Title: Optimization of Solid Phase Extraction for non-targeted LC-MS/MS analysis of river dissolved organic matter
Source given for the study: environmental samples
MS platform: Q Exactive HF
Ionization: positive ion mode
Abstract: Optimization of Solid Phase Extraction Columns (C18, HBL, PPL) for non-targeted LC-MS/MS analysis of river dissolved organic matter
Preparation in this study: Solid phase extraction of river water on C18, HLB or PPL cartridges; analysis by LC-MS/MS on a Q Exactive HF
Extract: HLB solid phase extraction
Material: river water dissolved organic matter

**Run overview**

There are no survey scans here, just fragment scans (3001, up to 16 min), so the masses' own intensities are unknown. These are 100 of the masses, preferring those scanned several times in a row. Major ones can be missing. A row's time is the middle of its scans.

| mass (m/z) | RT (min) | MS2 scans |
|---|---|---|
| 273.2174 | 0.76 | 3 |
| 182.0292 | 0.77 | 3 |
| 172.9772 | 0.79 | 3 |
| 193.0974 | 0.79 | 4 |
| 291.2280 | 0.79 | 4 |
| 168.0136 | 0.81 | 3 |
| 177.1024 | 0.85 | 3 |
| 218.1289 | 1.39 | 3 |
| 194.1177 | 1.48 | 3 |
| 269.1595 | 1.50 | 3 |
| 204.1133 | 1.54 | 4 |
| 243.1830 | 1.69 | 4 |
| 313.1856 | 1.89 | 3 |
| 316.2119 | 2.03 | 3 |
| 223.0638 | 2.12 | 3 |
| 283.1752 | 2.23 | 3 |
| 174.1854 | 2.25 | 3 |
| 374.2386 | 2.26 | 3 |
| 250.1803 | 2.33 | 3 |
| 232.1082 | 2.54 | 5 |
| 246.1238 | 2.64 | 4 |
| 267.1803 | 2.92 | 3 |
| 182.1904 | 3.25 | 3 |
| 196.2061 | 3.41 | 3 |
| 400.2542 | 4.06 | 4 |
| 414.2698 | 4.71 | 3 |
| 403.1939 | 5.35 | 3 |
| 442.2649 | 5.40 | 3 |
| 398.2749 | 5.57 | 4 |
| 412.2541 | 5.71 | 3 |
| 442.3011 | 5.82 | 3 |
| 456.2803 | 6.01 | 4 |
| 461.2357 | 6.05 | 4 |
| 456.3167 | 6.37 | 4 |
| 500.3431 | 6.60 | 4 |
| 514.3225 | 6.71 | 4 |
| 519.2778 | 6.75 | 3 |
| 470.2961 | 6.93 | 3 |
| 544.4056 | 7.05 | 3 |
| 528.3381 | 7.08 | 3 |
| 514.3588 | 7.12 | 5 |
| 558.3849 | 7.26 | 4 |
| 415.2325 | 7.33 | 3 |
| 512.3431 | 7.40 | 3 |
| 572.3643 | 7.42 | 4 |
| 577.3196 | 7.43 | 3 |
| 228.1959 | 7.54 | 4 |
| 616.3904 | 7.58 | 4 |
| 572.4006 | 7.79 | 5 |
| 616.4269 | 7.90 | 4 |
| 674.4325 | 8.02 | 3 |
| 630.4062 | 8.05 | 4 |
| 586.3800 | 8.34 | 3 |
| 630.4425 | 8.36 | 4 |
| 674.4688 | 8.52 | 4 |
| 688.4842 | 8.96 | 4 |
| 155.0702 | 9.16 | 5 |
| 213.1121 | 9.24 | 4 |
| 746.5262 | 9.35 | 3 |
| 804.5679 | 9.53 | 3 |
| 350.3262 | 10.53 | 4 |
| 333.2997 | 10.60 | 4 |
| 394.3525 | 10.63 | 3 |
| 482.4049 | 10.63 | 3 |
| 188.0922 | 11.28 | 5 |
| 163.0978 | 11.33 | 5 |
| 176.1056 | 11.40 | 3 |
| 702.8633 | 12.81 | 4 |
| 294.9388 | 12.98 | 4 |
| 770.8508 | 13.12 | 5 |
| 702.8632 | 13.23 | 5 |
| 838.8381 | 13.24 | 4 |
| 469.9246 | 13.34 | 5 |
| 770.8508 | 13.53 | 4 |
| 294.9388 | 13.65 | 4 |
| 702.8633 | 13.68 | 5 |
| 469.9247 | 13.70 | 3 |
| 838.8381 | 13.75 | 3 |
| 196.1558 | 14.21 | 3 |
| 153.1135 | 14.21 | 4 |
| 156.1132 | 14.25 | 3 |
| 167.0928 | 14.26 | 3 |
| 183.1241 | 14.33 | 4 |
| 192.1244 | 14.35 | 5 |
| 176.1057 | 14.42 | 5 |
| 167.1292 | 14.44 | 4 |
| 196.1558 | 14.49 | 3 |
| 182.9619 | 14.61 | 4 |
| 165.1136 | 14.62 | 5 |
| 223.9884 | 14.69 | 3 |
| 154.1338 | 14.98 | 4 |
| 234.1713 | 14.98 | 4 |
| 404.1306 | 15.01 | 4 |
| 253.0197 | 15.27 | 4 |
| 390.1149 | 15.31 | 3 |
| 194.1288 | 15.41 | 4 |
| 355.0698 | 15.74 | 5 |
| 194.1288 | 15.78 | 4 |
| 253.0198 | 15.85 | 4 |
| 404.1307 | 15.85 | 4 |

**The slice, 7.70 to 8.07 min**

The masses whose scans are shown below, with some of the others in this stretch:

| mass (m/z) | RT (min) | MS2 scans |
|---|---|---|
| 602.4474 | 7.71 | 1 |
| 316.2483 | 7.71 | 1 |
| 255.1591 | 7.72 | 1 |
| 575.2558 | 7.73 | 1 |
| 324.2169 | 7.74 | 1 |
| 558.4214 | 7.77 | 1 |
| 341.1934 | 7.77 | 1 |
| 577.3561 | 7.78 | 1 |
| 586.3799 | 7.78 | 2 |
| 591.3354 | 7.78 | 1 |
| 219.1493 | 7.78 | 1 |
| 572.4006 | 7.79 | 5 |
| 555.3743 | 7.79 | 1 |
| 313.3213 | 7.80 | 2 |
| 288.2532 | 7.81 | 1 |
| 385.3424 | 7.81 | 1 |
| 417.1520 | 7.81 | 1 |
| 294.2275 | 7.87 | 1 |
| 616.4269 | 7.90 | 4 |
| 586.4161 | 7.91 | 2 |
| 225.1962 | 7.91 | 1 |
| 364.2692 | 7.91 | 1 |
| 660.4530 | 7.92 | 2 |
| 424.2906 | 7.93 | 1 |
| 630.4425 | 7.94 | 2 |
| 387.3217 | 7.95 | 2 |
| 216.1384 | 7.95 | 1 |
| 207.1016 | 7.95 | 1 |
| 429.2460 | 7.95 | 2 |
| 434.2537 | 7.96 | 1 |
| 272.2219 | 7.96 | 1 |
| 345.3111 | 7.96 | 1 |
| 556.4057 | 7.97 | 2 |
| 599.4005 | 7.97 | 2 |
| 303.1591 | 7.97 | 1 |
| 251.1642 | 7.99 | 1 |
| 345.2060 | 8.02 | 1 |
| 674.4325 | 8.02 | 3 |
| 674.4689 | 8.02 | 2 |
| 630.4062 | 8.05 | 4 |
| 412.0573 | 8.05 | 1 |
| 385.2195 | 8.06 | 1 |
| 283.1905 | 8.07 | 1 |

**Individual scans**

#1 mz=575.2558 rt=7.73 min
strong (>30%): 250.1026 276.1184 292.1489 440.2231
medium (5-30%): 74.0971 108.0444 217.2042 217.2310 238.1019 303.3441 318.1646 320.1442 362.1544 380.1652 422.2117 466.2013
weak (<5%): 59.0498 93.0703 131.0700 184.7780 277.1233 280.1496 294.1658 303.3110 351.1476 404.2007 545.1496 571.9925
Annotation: [M+H]+ of C33H35FN2O6; probably para-Hydroxyatorvastatin, CC(C)c1c(C(=O)Nc2ccc(O)cc2)c(-c2ccccc2)c(-c2ccc(F)cc2)n1CCC(O)CC(O)CC(=O)O or a near isomer.
Peaks:
59.0498 C3H7O+
74.0971 C4H12N+
108.0444 C6H6NO+
131.0700 C6H11O3+
250.1026 C17H13FN+
276.1184 C19H15FN+
280.1496 C19H19FN+
294.1658 C20H21FN+
362.1544 C26H20NO+
422.2117 C29H28NO2+ (loss of C4H8FNO4)
466.2013 C30H28NO4+ (loss of C3H8FNO2)
Possible structures for C33H35FN2O6 [M+H]+ (probability):
0.39 para-Hydroxyatorvastatin, CC(C)c1c(C(=O)Nc2ccc(O)cc2)c(-c2ccccc2)c(-c2ccc(F)cc2)n1CCC(O)CC(O)CC(=O)O
0.29 ortho-Hydroxyatorvastatin, CC(C)c1c(C(=O)Nc2ccccc2O)c(-c2ccccc2)c(-c2ccc(F)cc2)n1CCC(O)CC(O)CC(=O)O
0.03 CC(C)c1c(C(=O)Nc2cccc(O)c2)c(-c2ccccc2)c(-c2ccc(F)cc2)n1CCC(O)CC(O)CC(=O)O
0.29 not listed

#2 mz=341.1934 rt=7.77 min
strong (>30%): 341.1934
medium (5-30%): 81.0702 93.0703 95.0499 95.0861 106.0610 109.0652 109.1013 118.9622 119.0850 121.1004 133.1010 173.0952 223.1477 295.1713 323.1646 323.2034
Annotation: Tentative composition C22H29OS+.
Peaks:
81.0702 C6H9+
93.0703 C7H9+
95.0499 C6H7O+
95.0861 C7H11+
109.0652 C7H9O+
109.1013 C8H13+
119.0850 C9H11+
121.1004 C9H13+
133.1010 C10H13+
223.1477 C17H19+ (loss of C5H10OS)
341.1934 C22H29OS+ (precursor)

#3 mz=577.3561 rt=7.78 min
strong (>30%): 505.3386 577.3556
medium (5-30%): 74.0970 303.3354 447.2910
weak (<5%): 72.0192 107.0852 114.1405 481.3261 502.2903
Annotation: Ion C27H54NaO11+, likely [M+Na]+ of C27H54O11; structure open. This ion alone may not settle the call.
Peaks:
107.0852 C8H11+
505.3386 C26H49O9+
577.3556 C27H54NaO11+ (precursor)

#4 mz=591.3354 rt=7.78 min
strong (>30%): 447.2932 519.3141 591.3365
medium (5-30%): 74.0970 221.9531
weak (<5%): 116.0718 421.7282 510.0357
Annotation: Ion C27H52NaO12+, likely [M+Na]+ of C27H52O12; structure open. This ion alone may not settle the call.
Peaks:
447.2932 C21H44NaO8+ (loss of C6H8O4)
519.3141 C24H48NaO10+ (loss of C3H4O2)
591.3365 C27H52NaO12+ (precursor)

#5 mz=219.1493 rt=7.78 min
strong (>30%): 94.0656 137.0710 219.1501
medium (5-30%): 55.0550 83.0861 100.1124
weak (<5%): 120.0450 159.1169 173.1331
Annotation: [M+H]+ of C13H18N2O, probably 1-cyclohexyl-3-phenylurea, O=C(Nc1ccccc1)NC1CCCCC1. Likely class: Benzene and substituted derivatives.
Peaks:
55.0550 C4H7+ (loss of C9H12N2O)
83.0861 C6H11+ (loss of C7H8N2O)
94.0656 C6H8N+ (loss of C7H11NO)
100.1124 C6H14N+ (loss of C7H5NO)
120.0450 C7H6NO+ (loss of C6H13N)
137.0710 C7H9N2O+ (loss of C6H10)
219.1501 C13H19N2O+ (precursor)
Possible structures for C13H18N2O [M+H]+ (probability):
0.77 1-cyclohexyl-3-phenylurea, O=C(Nc1ccccc1)NC1CCCCC1
0.23 not listed

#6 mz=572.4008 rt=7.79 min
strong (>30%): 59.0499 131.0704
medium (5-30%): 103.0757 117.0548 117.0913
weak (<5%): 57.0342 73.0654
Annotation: Elutes with scan 3, and together they fit one molecule, C27H54O11, as [M+Na]+ there and [M+NH4]+ here. That would make the ion C27H58NO11+.
Peaks:
59.0499 C3H7O+
103.0757 C5H11O2+
117.0548 C5H9O3+
117.0913 C6H13O2+
131.0704 C6H11O3+
Possible structures for C27H54O11 [M+NH4]+ (probability):
0.10 CC(O)COC(C)COC(C)COC(C)COC(C)COC(C)COC(C)COC(C)COC(C)C(=O)O (in silico)
0.08 CC(O)COC(C)COC(C)COC(C)C(=O)OC(C)COC(C)COC(C)COC(C)COC(C)CO
0.07 CC(O)COC(C)COC(C)COC(C)COC(C)COC(C)COC(C)COC(C)COCCC(=O)O
0.75 not listed

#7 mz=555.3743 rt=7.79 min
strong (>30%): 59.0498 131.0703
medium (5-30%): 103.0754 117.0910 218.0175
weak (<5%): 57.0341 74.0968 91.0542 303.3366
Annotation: Appears at about the same time as scan 3, and the two masses fit one molecule, C27H54O11, as [M+Na]+ there and [M+H]+ here. That would make the ion C27H55O11+.
Peaks:
57.0341 C3H5O+
59.0498 C3H7O+
103.0754 C5H11O2+
117.0910 C6H13O2+
131.0703 C6H11O3+
Possible structures for C27H54O11 [M+H]+ (probability):
0.15 CC(O)COC(C)COC(C)COC(C)COC(C)COC(C)COC(C)COC(C)COCCC(=O)O
0.15 CC(O)COC(C)COC(C)COC(C)C(=O)OC(C)COC(C)COC(C)COC(C)COC(C)CO
0.14 CC(O)COC(C)COC(C)COC(C)COC(C)COC(C)COC(C)COC(C)COC(C)C(=O)O (in silico)
0.56 not listed

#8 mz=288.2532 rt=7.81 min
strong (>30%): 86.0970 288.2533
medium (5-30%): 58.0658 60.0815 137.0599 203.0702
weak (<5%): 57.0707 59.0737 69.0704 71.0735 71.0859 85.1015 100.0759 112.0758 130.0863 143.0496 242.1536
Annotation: The ion is C16H34NO3+.
Peaks:
57.0707 C4H9+
58.0658 C3H8N+
60.0815 C3H10N+
71.0859 C5H11+
86.0970 C5H12N+
100.0759 C5H10NO+ (loss of C11H24O2)
112.0758 C6H10NO+
130.0863 C6H12NO2+ (loss of C10H22O)
288.2533 C16H34NO3+ (precursor)

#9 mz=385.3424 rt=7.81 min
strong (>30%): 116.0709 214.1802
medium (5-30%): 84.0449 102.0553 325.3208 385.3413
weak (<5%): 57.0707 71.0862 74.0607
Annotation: Ion C22H45N2O3+, likely [M+H]+ of C22H44N2O3; structure open.
Peaks:
71.0862 C5H11+
74.0607 C3H8NO+
84.0449 C4H6NO+
102.0553 C4H8NO2+
116.0709 C5H10NO2+
214.1802 C12H24NO2+ (loss of C10H21NO)
385.3413 C22H45N2O3+ (precursor)

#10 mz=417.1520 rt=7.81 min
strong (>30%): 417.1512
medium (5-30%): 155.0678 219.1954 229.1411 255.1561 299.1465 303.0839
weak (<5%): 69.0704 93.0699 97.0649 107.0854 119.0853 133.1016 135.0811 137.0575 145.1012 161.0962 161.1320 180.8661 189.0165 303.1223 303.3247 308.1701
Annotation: Ion C20H26NaO8+, likely [M+Na]+ of C20H26O8; structure open.
Peaks:
69.0704 C5H9+
93.0699 C7H9+
97.0649 C6H9O+
107.0854 C8H11+
119.0853 C9H11+
133.1016 C10H13+
135.0811 C9H11O+
137.0575 C6H10NaO2+
145.1012 C11H13+
155.0678 C6H12NaO3+
161.0962 C11H13O+
161.1320 C12H17+
189.0165 C8H6NaO4+
303.0839 C14H16NaO6+ (loss of C6H10O2)
303.1223 C17H19O5+ (loss of C3H7NaO3)
417.1512 C20H26NaO8+ (precursor)
Possible structures for C20H26O8 [M+Na]+ (probability):
0.35 6-[2-(5-carboxypentoxycarbonyl)benzoyl]oxyhexanoic acid, O=C(O)CCCCCOC(=O)c1ccccc1C(=O)OCCCCCC(=O)O
0.12 bis(2-hydroxyhexanoyl) benzene-1,2-dicarboxylate, CCCCC(O)C(=O)OC(=O)c1ccccc1C(=O)OC(=O)C(O)CCCC
0.06 CC(C)(C)C(OC(=O)c1ccccc1C(=O)OC(C(=O)O)C(C)(C)C)C(=O)O
0.47 not listed

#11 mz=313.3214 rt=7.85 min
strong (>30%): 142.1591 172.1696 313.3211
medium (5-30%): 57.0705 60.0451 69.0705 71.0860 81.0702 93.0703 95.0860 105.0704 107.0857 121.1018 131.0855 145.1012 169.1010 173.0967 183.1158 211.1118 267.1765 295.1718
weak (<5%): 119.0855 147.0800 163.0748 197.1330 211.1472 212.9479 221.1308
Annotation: Ion C19H41N2O+, likely [M+H]+ of C19H40N2O; structure open.
Peaks:
57.0705 C4H9+
60.0451 C2H6NO+
69.0705 C5H9+
71.0860 C5H11+
81.0702 C6H9+
93.0703 C7H9+
95.0860 C7H11+
105.0704 C8H9+
107.0857 C8H11+
119.0855 C9H11+
121.1018 C9H13+
142.1591 C9H20N+ (loss of C10H21NO)
172.1696 C10H22NO+ (loss of C9H19N)
313.3211 C19H41N2O+ (precursor)

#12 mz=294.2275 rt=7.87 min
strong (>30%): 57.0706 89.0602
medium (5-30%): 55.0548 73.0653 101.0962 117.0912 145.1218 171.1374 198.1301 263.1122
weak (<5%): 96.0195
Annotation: The ion is C14H32NO5+.
Peaks:
55.0548 C4H7+
57.0706 C4H9+
73.0653 C4H9O+
89.0602 C4H9O2+
101.0962 C6H13O+ (loss of C8H19NO4)
117.0912 C6H13O2+ (loss of C8H19NO3)
145.1218 C8H17O2+ (loss of C6H15NO3)
Possible structures (probability):
0.48 1-[2-[2-[2-(2-ethenoxyethoxy)ethoxy]ethoxy]ethoxy]butane, C=COCCOCCOCCOCCOCCCC as [M+NH4]+
0.06 2-[2-[2-[2-(2-butoxyethoxy)ethoxy]ethoxy]ethoxy]ethanamine, CCCCOCCOCCOCCOCCOCCN as [M+H]+
0.46 not listed

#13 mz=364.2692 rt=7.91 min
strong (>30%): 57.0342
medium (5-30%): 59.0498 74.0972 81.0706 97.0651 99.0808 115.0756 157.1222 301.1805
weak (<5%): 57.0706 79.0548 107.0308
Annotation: Ion C18H38NO6+, likely [M+NH4]+ of C18H34O6; structure open.
Peaks:
57.0342 C3H5O+
59.0498 C3H7O+
81.0706 C6H9+
97.0651 C6H9O+
99.0808 C6H11O+
115.0756 C6H11O2+
157.1222 C9H17O2+

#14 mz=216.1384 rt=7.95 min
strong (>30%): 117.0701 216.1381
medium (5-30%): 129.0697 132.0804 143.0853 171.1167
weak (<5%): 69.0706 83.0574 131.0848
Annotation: The ion is C14H18NO+.
Peaks:
117.0701 C9H9+ (loss of C5H9NO)
129.0697 C10H9+ (loss of C4H9NO)
132.0804 C9H10N+ (loss of C5H8O)
143.0853 C11H11+ (loss of C3H7NO)
171.1167 C13H15+ (loss of CH3NO)
216.1381 C14H18NO+ (precursor)

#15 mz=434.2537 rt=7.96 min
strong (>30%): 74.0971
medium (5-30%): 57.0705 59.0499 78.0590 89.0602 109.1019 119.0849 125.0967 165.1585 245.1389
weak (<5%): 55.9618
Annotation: Tentative composition C24H36NO6+.
Peaks:
57.0705 C4H9+
59.0499 C3H7O+
74.0971 C4H12N+
109.1019 C8H13+
119.0849 C9H11+
125.0967 C8H13O+
245.1389 C12H21O5+ (loss of C12H15NO)

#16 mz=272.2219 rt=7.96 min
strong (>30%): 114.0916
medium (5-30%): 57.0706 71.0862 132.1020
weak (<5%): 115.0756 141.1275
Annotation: The ion is C15H30NO3+.
Peaks:
57.0706 C4H9+
71.0862 C5H11+
114.0916 C6H12NO+ (loss of C9H18O2)
132.1020 C6H14NO2+ (loss of C9H16O)

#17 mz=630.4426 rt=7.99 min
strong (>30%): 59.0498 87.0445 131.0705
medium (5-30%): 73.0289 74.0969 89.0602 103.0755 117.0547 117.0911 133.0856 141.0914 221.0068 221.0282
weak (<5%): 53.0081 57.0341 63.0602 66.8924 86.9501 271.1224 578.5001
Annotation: Tentative composition C30H64NO12+. This scan alone may not settle the call.
Peaks:
57.0341 C3H5O+
59.0498 C3H7O+
73.0289 C3H5O2+
87.0445 C4H7O2+
89.0602 C4H9O2+
103.0755 C5H11O2+
117.0547 C5H9O3+
117.0911 C6H13O2+
131.0705 C6H11O3+
133.0856 C6H13O3+
141.0914 C8H13O2+

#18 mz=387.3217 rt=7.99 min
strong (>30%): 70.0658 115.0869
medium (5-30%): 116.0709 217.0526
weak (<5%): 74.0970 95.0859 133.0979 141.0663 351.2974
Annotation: Tentatively 3-hydroxyhexadecanoyl ornithine, CCCCCCCCCCCCCC(O)CC(=O)NC(CCCN)C(=O)O or a related isomer (C21H42N2O4, [M+H]+).
Peaks:
70.0658 C4H8N+
115.0869 C5H11N2O+
116.0709 C5H10NO2+

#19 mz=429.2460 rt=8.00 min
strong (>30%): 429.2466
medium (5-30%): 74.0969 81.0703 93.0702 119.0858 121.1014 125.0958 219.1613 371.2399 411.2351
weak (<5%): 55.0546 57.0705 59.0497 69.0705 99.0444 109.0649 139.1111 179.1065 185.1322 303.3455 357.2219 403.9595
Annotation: Mass differences fit H2O to 411.2351. Low-mass fragments fit 125.0958 C8H13O+, 121.1014 C9H13+, 119.0858 C9H11+, 109.0649 C7H9O+, 99.0444 C5H7O2+, 93.0702 C7H9+, 81.0703 C6H9+, 74.0969 C4H12N+, 59.0497 C3H7O+, 55.0546 C4H7+.

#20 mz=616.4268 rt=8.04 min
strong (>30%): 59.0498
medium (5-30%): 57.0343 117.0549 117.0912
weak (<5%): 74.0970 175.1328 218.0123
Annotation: Ion C29H62NO12+, likely [M+NH4]+ of C29H58O12; structure open.
Peaks:
57.0343 C3H5O+
59.0498 C3H7O+
117.0549 C5H9O3+
117.0912 C6H13O2+
Possible structures for C29H58O12 [M+NH4]+ (probability):
0.14 CC(O)COC(C)COC(C)COC(C)COC(C)COC(C)COC(C)COC(C)COC(C)COCC(=O)O (in silico)
0.04 CC(CO)OCC(C)OCC(C)OCC(C)OCC(C)OCC(C)OCC(C)OCC(C)OCC(C)OCC(=O)O (in silico)
0.82 not listed

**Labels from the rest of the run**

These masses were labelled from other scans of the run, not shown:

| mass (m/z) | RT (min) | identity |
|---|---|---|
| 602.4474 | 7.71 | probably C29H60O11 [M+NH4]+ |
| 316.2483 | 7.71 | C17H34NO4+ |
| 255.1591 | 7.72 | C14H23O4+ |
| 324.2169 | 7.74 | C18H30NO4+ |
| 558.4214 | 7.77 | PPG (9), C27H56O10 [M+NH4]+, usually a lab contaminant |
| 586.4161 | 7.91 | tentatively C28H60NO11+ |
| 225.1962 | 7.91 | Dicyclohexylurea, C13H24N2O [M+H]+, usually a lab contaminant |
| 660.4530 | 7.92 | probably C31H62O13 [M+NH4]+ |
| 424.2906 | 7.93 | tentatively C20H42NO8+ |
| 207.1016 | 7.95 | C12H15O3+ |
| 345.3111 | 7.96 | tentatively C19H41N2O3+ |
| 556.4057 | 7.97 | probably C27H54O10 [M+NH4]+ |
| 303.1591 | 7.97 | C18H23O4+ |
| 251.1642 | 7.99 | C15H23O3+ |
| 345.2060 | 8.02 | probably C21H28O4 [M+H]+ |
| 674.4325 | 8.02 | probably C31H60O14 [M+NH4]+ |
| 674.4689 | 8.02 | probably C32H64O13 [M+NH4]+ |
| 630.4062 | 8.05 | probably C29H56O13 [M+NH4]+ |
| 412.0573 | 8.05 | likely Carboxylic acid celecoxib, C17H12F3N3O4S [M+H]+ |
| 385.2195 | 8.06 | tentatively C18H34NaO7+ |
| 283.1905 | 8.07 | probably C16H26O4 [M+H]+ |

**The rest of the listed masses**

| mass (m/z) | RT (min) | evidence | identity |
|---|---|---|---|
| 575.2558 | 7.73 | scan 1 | likely para-Hydroxyatorvastatin or an isomer, C33H35FN2O6 [M+H]+ |
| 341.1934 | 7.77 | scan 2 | tentatively C22H29OS+ |
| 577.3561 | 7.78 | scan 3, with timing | probably [M+Na]+ of the molecule that gives 555.3743 (C27H54O11) |
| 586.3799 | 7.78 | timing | probably [M+NH4]+ of the molecule that gives 591.3354 (C27H52O12) |
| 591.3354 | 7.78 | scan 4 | probably C27H52O12 [M+Na]+ |
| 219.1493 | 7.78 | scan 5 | likely 1-cyclohexyl-3-phenylurea, C13H18N2O [M+H]+ |
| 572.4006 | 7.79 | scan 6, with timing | probably [M+NH4]+ of the molecule that gives 555.3743 (C27H54O11) |
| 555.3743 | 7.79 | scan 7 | probably C27H54O11 [M+H]+ |
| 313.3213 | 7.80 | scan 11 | probably C19H40N2O [M+H]+ |
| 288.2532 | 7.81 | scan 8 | C16H34NO3+ |
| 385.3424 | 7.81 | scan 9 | probably C22H44N2O3 [M+H]+ |
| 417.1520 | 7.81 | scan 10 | probably C20H26O8 [M+Na]+ |
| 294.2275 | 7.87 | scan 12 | C14H32NO5+ |
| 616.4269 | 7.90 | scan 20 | probably C29H58O12 [M+NH4]+ |
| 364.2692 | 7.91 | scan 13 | probably C18H34O6 [M+NH4]+ |
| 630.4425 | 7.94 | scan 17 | tentatively C30H64NO12+ |
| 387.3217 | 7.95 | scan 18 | tentatively 3-hydroxyhexadecanoyl ornithine or an isomer, C21H42N2O4 [M+H]+ |
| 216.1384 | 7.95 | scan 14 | C14H18NO+ |
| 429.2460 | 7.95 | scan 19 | unknown |
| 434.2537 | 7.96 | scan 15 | tentatively C24H36NO6+ |
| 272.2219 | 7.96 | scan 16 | C15H30NO3+ |
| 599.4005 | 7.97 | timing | probably [M+H]+ of the molecule that gives 616.4269 (C29H58O12) |

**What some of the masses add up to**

- At 7.78 min, 2 masses probably come from one molecule, C27H52O12: 591.3354 [M+Na]+ and 586.3799 [M+NH4]+.
- At 7.79 min, 3 masses probably come from one molecule, C27H54O11: 555.3743 [M+H]+, 577.3561 [M+Na]+ and 572.4006 [M+NH4]+.
- At 7.90 min, 2 masses probably come from one molecule, C29H58O12: 616.4269 [M+NH4]+ and 599.4005 [M+H]+.